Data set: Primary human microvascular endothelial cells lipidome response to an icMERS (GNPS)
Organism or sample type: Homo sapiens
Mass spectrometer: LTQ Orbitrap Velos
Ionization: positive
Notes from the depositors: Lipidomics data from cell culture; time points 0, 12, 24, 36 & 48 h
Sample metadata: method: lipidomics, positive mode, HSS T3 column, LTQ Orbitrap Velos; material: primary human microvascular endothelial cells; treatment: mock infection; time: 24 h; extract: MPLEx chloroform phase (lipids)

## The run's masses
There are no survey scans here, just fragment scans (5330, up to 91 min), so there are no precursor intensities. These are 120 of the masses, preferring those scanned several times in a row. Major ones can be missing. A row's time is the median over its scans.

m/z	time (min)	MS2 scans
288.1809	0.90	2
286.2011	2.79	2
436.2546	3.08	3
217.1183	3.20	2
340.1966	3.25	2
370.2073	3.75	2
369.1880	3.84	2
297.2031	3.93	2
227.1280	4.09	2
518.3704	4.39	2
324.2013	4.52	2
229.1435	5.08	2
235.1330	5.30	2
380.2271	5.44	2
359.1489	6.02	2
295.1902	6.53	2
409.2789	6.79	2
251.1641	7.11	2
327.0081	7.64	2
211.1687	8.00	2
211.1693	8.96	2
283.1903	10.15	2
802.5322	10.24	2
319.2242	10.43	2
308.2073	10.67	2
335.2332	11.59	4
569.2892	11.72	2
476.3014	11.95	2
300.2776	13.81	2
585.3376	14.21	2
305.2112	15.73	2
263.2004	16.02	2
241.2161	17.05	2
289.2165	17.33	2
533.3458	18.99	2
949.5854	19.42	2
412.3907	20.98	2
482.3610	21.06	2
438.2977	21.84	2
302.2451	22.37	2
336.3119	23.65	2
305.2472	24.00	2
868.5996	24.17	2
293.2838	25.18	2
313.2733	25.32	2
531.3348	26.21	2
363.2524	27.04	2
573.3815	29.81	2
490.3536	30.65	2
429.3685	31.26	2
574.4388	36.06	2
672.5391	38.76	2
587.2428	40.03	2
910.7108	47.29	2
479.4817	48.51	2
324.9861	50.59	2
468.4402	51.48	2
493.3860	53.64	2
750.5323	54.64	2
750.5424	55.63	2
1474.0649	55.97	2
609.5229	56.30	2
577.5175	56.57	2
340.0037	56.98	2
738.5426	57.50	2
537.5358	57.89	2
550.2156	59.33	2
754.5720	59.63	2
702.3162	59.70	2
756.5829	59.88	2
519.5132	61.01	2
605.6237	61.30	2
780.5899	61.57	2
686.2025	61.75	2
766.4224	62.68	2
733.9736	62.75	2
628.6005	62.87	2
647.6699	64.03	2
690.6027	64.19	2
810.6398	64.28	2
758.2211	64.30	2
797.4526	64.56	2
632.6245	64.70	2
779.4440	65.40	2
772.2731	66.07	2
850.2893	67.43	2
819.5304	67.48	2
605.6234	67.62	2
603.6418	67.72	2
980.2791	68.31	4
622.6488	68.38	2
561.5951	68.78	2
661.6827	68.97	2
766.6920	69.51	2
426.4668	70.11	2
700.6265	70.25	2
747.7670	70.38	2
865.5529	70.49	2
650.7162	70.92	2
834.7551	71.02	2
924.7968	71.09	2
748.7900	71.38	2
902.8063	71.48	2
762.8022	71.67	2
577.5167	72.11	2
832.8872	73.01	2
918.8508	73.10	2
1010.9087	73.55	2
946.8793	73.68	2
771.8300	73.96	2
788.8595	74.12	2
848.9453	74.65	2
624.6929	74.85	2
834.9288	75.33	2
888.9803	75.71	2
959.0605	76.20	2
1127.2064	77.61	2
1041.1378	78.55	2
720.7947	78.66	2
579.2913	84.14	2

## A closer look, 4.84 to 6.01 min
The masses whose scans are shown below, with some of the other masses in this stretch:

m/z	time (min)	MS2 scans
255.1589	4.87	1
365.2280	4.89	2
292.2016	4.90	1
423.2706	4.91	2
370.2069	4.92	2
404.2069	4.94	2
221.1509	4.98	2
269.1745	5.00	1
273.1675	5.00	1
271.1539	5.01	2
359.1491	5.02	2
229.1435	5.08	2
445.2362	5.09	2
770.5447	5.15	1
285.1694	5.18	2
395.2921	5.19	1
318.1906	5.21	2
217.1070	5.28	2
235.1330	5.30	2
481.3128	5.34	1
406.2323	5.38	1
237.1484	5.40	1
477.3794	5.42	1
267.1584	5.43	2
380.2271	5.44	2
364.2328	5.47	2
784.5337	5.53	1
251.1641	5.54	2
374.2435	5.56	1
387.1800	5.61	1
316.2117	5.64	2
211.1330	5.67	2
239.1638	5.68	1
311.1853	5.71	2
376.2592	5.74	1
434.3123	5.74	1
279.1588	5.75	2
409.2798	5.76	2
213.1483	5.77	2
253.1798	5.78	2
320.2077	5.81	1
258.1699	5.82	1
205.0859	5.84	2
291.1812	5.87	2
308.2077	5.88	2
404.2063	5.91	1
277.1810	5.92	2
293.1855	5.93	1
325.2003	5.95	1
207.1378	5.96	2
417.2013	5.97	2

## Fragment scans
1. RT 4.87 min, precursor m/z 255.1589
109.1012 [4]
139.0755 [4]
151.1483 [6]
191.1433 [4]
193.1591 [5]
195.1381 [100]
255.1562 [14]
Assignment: C14H23O4+; most likely C14H22O4 as [M+H]+. No structure assigned. Estimated probability 0.88.
Peak assignments:
  109.1012 C8H13+
  139.0755 C8H11O2+
  151.1483 C11H19+
  191.1433 C13H19O+ loss of CH2O2 + H2O
  193.1591 C13H21O+ loss of CH2O3
  195.1381 C12H19O2+ loss of C2H4O2
  255.1562 precursor

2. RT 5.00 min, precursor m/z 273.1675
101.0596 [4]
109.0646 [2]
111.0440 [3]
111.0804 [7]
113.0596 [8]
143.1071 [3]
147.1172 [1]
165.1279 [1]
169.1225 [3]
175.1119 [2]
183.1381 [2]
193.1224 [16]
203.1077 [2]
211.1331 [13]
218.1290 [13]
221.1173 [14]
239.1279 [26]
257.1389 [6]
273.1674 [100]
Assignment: Small ions: 109.0646 C7H9O+.

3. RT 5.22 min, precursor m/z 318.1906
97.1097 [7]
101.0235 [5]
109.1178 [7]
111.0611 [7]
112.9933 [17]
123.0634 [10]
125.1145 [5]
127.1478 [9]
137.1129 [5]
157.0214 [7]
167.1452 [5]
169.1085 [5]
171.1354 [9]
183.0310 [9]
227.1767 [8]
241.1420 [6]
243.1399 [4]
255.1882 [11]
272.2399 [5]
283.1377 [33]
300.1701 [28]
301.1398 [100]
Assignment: The ion is C15H28NO6+. A better scan would help confirm this. Much of the strong signal is not assigned to this ion.

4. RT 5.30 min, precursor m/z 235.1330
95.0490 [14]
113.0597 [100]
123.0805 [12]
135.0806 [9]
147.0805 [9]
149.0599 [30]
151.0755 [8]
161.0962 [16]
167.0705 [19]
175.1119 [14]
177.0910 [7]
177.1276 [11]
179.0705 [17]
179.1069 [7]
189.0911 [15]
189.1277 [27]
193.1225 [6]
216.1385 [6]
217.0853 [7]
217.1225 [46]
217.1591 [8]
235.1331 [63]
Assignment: The ion is C14H19O3+. Estimated probability 1.00.
Peak assignments:
  95.0490 C6H7O+
  113.0597 C6H9O2+
  123.0805 C8H11O+
  135.0806 C9H11O+
  147.0805 C10H11O+ loss of C4H8O2
  149.0599 C9H9O2+ loss of C5H10O
  151.0755 C9H11O2+ loss of C5H8O
  161.0962 C11H13O+ loss of C3H6O2
  167.0705 C9H11O3+ loss of C5H8
  175.1119 C12H15O+ loss of C2H4O2
  177.0910 C11H13O2+ loss of C3H6O
  177.1276 C12H17O+ loss of C2H2O2
  179.0705 C10H11O3+ loss of C4H8
  179.1069 C11H15O2+ loss of C3H4O
  189.0911 C12H13O2+ loss of C2H6O
  189.1277 C13H17O+ loss of CH2O2
  193.1225 C12H17O2+ loss of C2H2O
  217.1225 C14H17O2+ loss of H2O
  235.1331 precursor

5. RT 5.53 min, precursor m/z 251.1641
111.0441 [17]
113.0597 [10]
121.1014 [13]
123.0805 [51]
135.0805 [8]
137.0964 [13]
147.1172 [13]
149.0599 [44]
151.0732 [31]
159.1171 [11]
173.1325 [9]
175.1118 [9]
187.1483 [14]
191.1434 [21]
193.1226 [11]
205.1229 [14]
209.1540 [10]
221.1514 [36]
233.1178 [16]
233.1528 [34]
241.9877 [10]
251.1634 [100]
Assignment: C15H23O3+; most likely C15H22O3 as [M+H]+. No structure assigned. Estimated probability 0.91.
Peak assignments:
  111.0441 C6H7O2+
  113.0597 C6H9O2+
  121.1014 C9H13+
  123.0805 C8H11O+
  135.0805 C9H11O+
  137.0964 C9H13O+
  147.1172 C11H15+
  149.0599 C9H9O2+
  159.1171 C12H15+ loss of C3H8O3
  173.1325 C13H17+ loss of C2H6O3
  175.1118 C12H15O+ loss of C3H8O2
  187.1483 C14H19+ loss of CH2O2 + H2O
  191.1434 C13H19O+ loss of C2H4O2
  193.1226 C12H17O2+ loss of C3H6O
  205.1229 C13H17O2+ loss of C2H6O
  209.1540 C13H21O2+ loss of C2H2O
  233.1528 C15H21O2+ loss of H2O
  251.1634 precursor

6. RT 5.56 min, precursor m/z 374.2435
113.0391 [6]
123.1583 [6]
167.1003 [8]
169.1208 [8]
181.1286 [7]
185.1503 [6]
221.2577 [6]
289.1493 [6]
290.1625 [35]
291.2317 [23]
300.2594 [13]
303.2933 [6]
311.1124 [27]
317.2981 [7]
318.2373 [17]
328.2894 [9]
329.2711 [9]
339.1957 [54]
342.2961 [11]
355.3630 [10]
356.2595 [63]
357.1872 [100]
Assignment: Tentative composition C21H32N3O3+. This ion alone may not settle the call.

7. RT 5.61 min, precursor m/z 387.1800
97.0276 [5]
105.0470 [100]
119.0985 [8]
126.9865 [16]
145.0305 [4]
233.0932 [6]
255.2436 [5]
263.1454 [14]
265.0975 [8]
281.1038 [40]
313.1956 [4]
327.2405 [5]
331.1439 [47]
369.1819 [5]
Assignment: Tentative composition C22H27O6+. A better scan would help confirm this. Much of the strong signal is not assigned to this ion.

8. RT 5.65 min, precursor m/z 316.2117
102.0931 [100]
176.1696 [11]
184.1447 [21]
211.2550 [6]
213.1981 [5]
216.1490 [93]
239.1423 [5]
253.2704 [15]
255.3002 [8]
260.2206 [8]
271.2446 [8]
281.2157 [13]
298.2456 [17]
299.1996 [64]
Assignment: The ion is C16H30NO5+. A better scan would help confirm this. Much of the strong signal is not assigned to this ion.

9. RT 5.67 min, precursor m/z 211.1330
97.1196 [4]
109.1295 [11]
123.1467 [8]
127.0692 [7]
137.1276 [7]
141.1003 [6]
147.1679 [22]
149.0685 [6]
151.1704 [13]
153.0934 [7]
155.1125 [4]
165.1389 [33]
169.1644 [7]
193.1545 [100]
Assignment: The ion is C12H19O3+. A better scan would help confirm this. Much of the strong signal is not assigned to this ion.

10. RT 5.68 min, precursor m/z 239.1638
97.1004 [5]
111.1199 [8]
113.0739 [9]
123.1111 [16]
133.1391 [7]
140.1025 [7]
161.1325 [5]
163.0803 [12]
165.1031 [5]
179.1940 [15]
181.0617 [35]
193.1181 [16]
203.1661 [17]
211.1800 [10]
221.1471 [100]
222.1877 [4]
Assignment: Tentative composition C14H23O3+. A better scan would help confirm this. Much of the strong signal is not assigned to this ion.

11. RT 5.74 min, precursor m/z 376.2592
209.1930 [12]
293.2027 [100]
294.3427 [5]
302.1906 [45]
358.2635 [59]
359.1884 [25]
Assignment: Tentative composition C21H34N3O3+.

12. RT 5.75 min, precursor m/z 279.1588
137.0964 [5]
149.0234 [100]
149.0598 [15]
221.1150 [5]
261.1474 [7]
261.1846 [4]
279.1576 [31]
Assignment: The ion is C16H23O4+. Estimated probability 1.00. Class: Benzene and substituted derivatives.
Peak assignments:
  137.0964 C9H13O+
  149.0234 C8H5O3+
  149.0598 C9H9O2+
  279.1576 precursor

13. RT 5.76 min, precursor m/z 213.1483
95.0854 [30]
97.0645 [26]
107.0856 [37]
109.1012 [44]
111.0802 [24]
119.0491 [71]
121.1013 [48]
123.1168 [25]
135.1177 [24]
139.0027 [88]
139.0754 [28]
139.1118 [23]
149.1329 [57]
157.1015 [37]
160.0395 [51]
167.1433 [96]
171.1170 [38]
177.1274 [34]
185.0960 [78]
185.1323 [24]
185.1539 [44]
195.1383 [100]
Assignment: C12H21O3+; most likely C12H20O3 as [M+H]+. No structure assigned. Estimated probability 0.94.
Peak assignments:
  95.0854 C7H11+
  97.0645 C6H9O+
  107.0856 C8H11+
  109.1012 C8H13+
  111.0802 C7H11O+
  121.1013 C9H13+ loss of C3H8O3
  123.1168 C9H15+ loss of C3H6O3
  135.1177 C10H15+ loss of C2H6O3
  139.0754 C8H11O2+ loss of C4H10O
  139.1118 C9H15O+ loss of C3H6O2
  149.1329 C11H17+ loss of CH2O2 + H2O
  167.1433 C11H19O+ loss of CH2O2
  177.1274 C12H17O+ loss of 2 H2O
  185.1539 C11H21O2+ loss of CO
  195.1383 C12H19O2+ loss of H2O

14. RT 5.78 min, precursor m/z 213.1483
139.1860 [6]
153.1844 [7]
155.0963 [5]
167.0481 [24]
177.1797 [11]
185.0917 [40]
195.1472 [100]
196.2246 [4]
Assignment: The ion is C12H21O3+. A better scan would help confirm this. Much of the strong signal is not assigned to this ion.

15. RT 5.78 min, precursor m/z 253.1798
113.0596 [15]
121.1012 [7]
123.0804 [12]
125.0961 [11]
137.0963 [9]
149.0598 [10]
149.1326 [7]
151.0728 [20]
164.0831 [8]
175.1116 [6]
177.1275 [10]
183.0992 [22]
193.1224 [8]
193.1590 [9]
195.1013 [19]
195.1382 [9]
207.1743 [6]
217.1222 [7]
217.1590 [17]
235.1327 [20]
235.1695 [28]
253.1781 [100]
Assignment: Losses from the precursor: H2O to 235.1695, 2 H2O to 217.1590, CH2O2 to 207.1743, C2H4O2 to 193.1590. Small ions: 149.1326 C11H17+, 137.0963 C9H13O+, 125.0961 C8H13O+, 123.0804 C8H11O+, 121.1012 C9H13+, 113.0596 C6H9O2+.

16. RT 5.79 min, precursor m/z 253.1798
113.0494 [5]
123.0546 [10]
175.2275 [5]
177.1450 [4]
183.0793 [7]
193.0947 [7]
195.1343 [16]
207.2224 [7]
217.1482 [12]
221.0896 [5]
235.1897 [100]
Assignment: The ion is C15H25O3+. A better scan would help confirm this. Much of the strong signal is not assigned to this ion.

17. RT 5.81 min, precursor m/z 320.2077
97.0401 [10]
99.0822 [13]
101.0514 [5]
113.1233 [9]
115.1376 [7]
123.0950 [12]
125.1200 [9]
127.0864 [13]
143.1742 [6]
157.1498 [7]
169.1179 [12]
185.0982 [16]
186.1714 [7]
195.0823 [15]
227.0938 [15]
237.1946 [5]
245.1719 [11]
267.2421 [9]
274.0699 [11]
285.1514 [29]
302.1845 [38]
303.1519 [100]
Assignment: Small ions: 127.0864 C6H11N2O+, 97.0401 C4H5N2O+.

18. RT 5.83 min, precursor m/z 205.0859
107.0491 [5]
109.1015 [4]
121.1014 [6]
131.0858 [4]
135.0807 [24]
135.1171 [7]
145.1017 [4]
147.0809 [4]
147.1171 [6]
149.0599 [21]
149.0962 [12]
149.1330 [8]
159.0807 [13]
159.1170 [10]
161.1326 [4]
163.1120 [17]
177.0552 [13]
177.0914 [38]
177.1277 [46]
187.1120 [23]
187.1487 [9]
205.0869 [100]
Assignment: Tentative composition C12H13O3+. Estimated probability 0.71.
Peak assignments:
  107.0491 C7H7O+ loss of C5H6O2
  121.1014 C9H13+ loss of C3O3
  131.0858 C10H11+ loss of C2H2O3
  135.0807 C9H11O+ loss of C3H2O2
  147.0809 C10H11O+ loss of C2H2O2
  149.0599 C9H9O2+ loss of C3H4O
  149.0962 C10H13O+ loss of C2O2
  159.0807 C11H11O+ loss of CH2O2
  177.0552 C10H9O3+ loss of C2H4
  177.0914 C11H13O2+ loss of CO
  205.0869 precursor

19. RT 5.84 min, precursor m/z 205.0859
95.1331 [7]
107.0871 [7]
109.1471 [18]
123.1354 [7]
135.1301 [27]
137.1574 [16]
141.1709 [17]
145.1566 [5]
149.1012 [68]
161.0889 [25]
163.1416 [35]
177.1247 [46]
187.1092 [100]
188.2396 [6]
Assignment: Tentative composition C12H13O3+. A better scan would help confirm this. Much of the strong signal is not assigned to this ion.

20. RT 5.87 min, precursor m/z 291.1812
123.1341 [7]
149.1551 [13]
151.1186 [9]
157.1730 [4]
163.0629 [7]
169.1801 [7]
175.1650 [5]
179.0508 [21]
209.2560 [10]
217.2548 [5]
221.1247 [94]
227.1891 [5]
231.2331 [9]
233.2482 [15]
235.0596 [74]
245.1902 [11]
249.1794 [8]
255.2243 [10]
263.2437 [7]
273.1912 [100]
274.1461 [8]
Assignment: Tentative composition C14H27O6+. This spectrum alone may not be enough to confirm it. Much of the strong signal is not assigned to this ion.

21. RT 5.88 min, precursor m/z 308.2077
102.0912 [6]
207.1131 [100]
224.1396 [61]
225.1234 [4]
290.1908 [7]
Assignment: Small ions: 102.0912 C5H12NO+.

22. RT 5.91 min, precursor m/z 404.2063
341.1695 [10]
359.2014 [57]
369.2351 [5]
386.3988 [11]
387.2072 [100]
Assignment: Tentative composition C22H30NO6+.

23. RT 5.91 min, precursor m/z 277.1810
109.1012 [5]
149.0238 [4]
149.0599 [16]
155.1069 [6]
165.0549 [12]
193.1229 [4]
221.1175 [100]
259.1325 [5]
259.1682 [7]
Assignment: Losses from the precursor: C4H8 to 221.1175. Small ions: 155.1069 C9H15O2+, 109.1012 C8H13+.

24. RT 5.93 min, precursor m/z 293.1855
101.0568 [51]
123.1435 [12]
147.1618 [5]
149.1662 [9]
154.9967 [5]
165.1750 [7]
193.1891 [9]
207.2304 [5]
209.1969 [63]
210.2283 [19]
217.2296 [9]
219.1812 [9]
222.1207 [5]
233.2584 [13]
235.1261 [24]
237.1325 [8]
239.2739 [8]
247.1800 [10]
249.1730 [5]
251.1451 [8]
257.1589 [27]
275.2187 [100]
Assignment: Tentative composition C16H25N2O3+. Much of the strong signal is not assigned to this ion.

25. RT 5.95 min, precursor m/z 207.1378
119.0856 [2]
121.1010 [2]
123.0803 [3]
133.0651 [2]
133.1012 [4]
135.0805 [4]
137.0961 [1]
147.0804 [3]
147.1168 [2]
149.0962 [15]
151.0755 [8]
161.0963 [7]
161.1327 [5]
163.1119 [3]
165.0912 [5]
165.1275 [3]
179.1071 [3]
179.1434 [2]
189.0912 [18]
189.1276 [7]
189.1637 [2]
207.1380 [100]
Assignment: C13H19O2+; most likely C13H18O2 as [M+H]+. No structure assigned. Estimated probability 0.73.
Peak assignments:
  119.0856 C9H11+ loss of C4H8O2
  121.1010 C9H13+ loss of C4H6O2
  123.0803 C8H11O+ loss of C5H8O
  133.0651 C9H9O+ loss of C4H10O
  133.1012 C10H13+ loss of C3H6O2
  135.0805 C9H11O+ loss of C4H8O
  137.0961 C9H13O+ loss of C4H6O
  147.0804 C10H11O+ loss of C3H8O
  147.1168 C11H15+ loss of C2H4O2
  149.0962 C10H13O+ loss of C3H6O
  151.0755 C9H11O2+ loss of C4H8
  161.0963 C11H13O+ loss of C2H6O
  161.1327 C12H17+ loss of CH2O2
  163.1119 C11H15O+ loss of C2H4O
  165.0912 C10H13O2+ loss of C3H6
  165.1275 C11H17O+ loss of C2H2O
  179.1071 C11H15O2+ loss of C2H4
  179.1434 C12H19O+ loss of CO
  189.1276 C13H17O+ loss of H2O
  207.1380 precursor

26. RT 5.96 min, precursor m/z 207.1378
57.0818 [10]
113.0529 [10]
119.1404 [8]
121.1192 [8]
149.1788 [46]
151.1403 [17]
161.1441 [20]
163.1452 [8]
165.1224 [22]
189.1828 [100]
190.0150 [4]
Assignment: The ion is C13H19O2+. A better scan would help confirm this. Much of the strong signal is not assigned to this ion.

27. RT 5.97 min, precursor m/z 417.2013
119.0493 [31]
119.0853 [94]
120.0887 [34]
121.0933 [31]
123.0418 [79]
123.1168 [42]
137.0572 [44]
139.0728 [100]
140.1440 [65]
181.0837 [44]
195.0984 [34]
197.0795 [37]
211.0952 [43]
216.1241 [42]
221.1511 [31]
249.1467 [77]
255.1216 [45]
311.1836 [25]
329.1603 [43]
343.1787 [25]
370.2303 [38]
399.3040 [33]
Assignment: Small ions: 140.1440 C9H18N+, 123.1168 C9H15+, 119.0853 C9H11+.

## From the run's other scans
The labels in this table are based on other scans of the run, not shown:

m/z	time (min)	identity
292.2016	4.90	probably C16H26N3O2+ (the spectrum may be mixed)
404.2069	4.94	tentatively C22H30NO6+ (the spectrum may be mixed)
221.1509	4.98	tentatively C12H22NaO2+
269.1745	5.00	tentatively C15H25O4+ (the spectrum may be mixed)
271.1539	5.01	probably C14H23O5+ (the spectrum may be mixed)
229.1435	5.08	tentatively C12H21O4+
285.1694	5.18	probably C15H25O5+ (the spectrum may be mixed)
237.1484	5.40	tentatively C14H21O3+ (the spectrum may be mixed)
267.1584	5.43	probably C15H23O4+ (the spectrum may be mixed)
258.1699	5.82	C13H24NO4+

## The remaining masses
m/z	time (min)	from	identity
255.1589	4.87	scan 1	probably C14H22O4 [M+H]+
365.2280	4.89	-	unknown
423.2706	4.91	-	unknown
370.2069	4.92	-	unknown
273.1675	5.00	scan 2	unknown
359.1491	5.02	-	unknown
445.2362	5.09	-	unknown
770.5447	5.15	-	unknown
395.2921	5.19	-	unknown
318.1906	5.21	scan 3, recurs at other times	probably C15H28NO6+ (the spectrum may be mixed) (perhaps background, or a peak's tail)
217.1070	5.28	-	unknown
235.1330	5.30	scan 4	C14H19O3+
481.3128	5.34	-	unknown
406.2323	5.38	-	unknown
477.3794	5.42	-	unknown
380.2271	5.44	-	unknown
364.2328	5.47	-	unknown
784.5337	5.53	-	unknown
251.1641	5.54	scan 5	probably C15H22O3 [M+H]+
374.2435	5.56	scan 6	tentatively C21H32N3O3+
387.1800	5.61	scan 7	tentatively C22H27O6+ (the spectrum may be mixed)
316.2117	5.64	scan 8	probably C16H30NO5+ (the spectrum may be mixed)
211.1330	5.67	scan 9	probably C12H19O3+ (the spectrum may be mixed)
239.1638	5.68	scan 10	tentatively C14H23O3+ (the spectrum may be mixed)
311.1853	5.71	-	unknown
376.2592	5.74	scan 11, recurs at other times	tentatively C21H34N3O3+ (perhaps background, or a peak's tail)
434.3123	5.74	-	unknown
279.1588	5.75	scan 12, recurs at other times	C16H23O4+ (perhaps background, or a peak's tail)
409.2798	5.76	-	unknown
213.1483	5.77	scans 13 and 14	probably C12H20O3 [M+H]+
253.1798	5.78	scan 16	probably C15H25O3+ (the spectrum may be mixed)
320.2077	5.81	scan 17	unknown
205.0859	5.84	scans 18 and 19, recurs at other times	tentatively C12H13O3+ (perhaps background, or a peak's tail)
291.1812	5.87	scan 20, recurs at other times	tentatively C14H27O6+ (the spectrum may be mixed) (perhaps background, or a peak's tail)
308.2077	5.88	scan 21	unknown
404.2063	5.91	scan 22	tentatively C22H30NO6+
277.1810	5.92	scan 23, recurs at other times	unknown (perhaps background, or a peak's tail)
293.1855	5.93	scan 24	tentatively C16H25N2O3+ (the spectrum may be mixed)
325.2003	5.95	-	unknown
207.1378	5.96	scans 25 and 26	probably C13H18O2 [M+H]+
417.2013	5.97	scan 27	unknown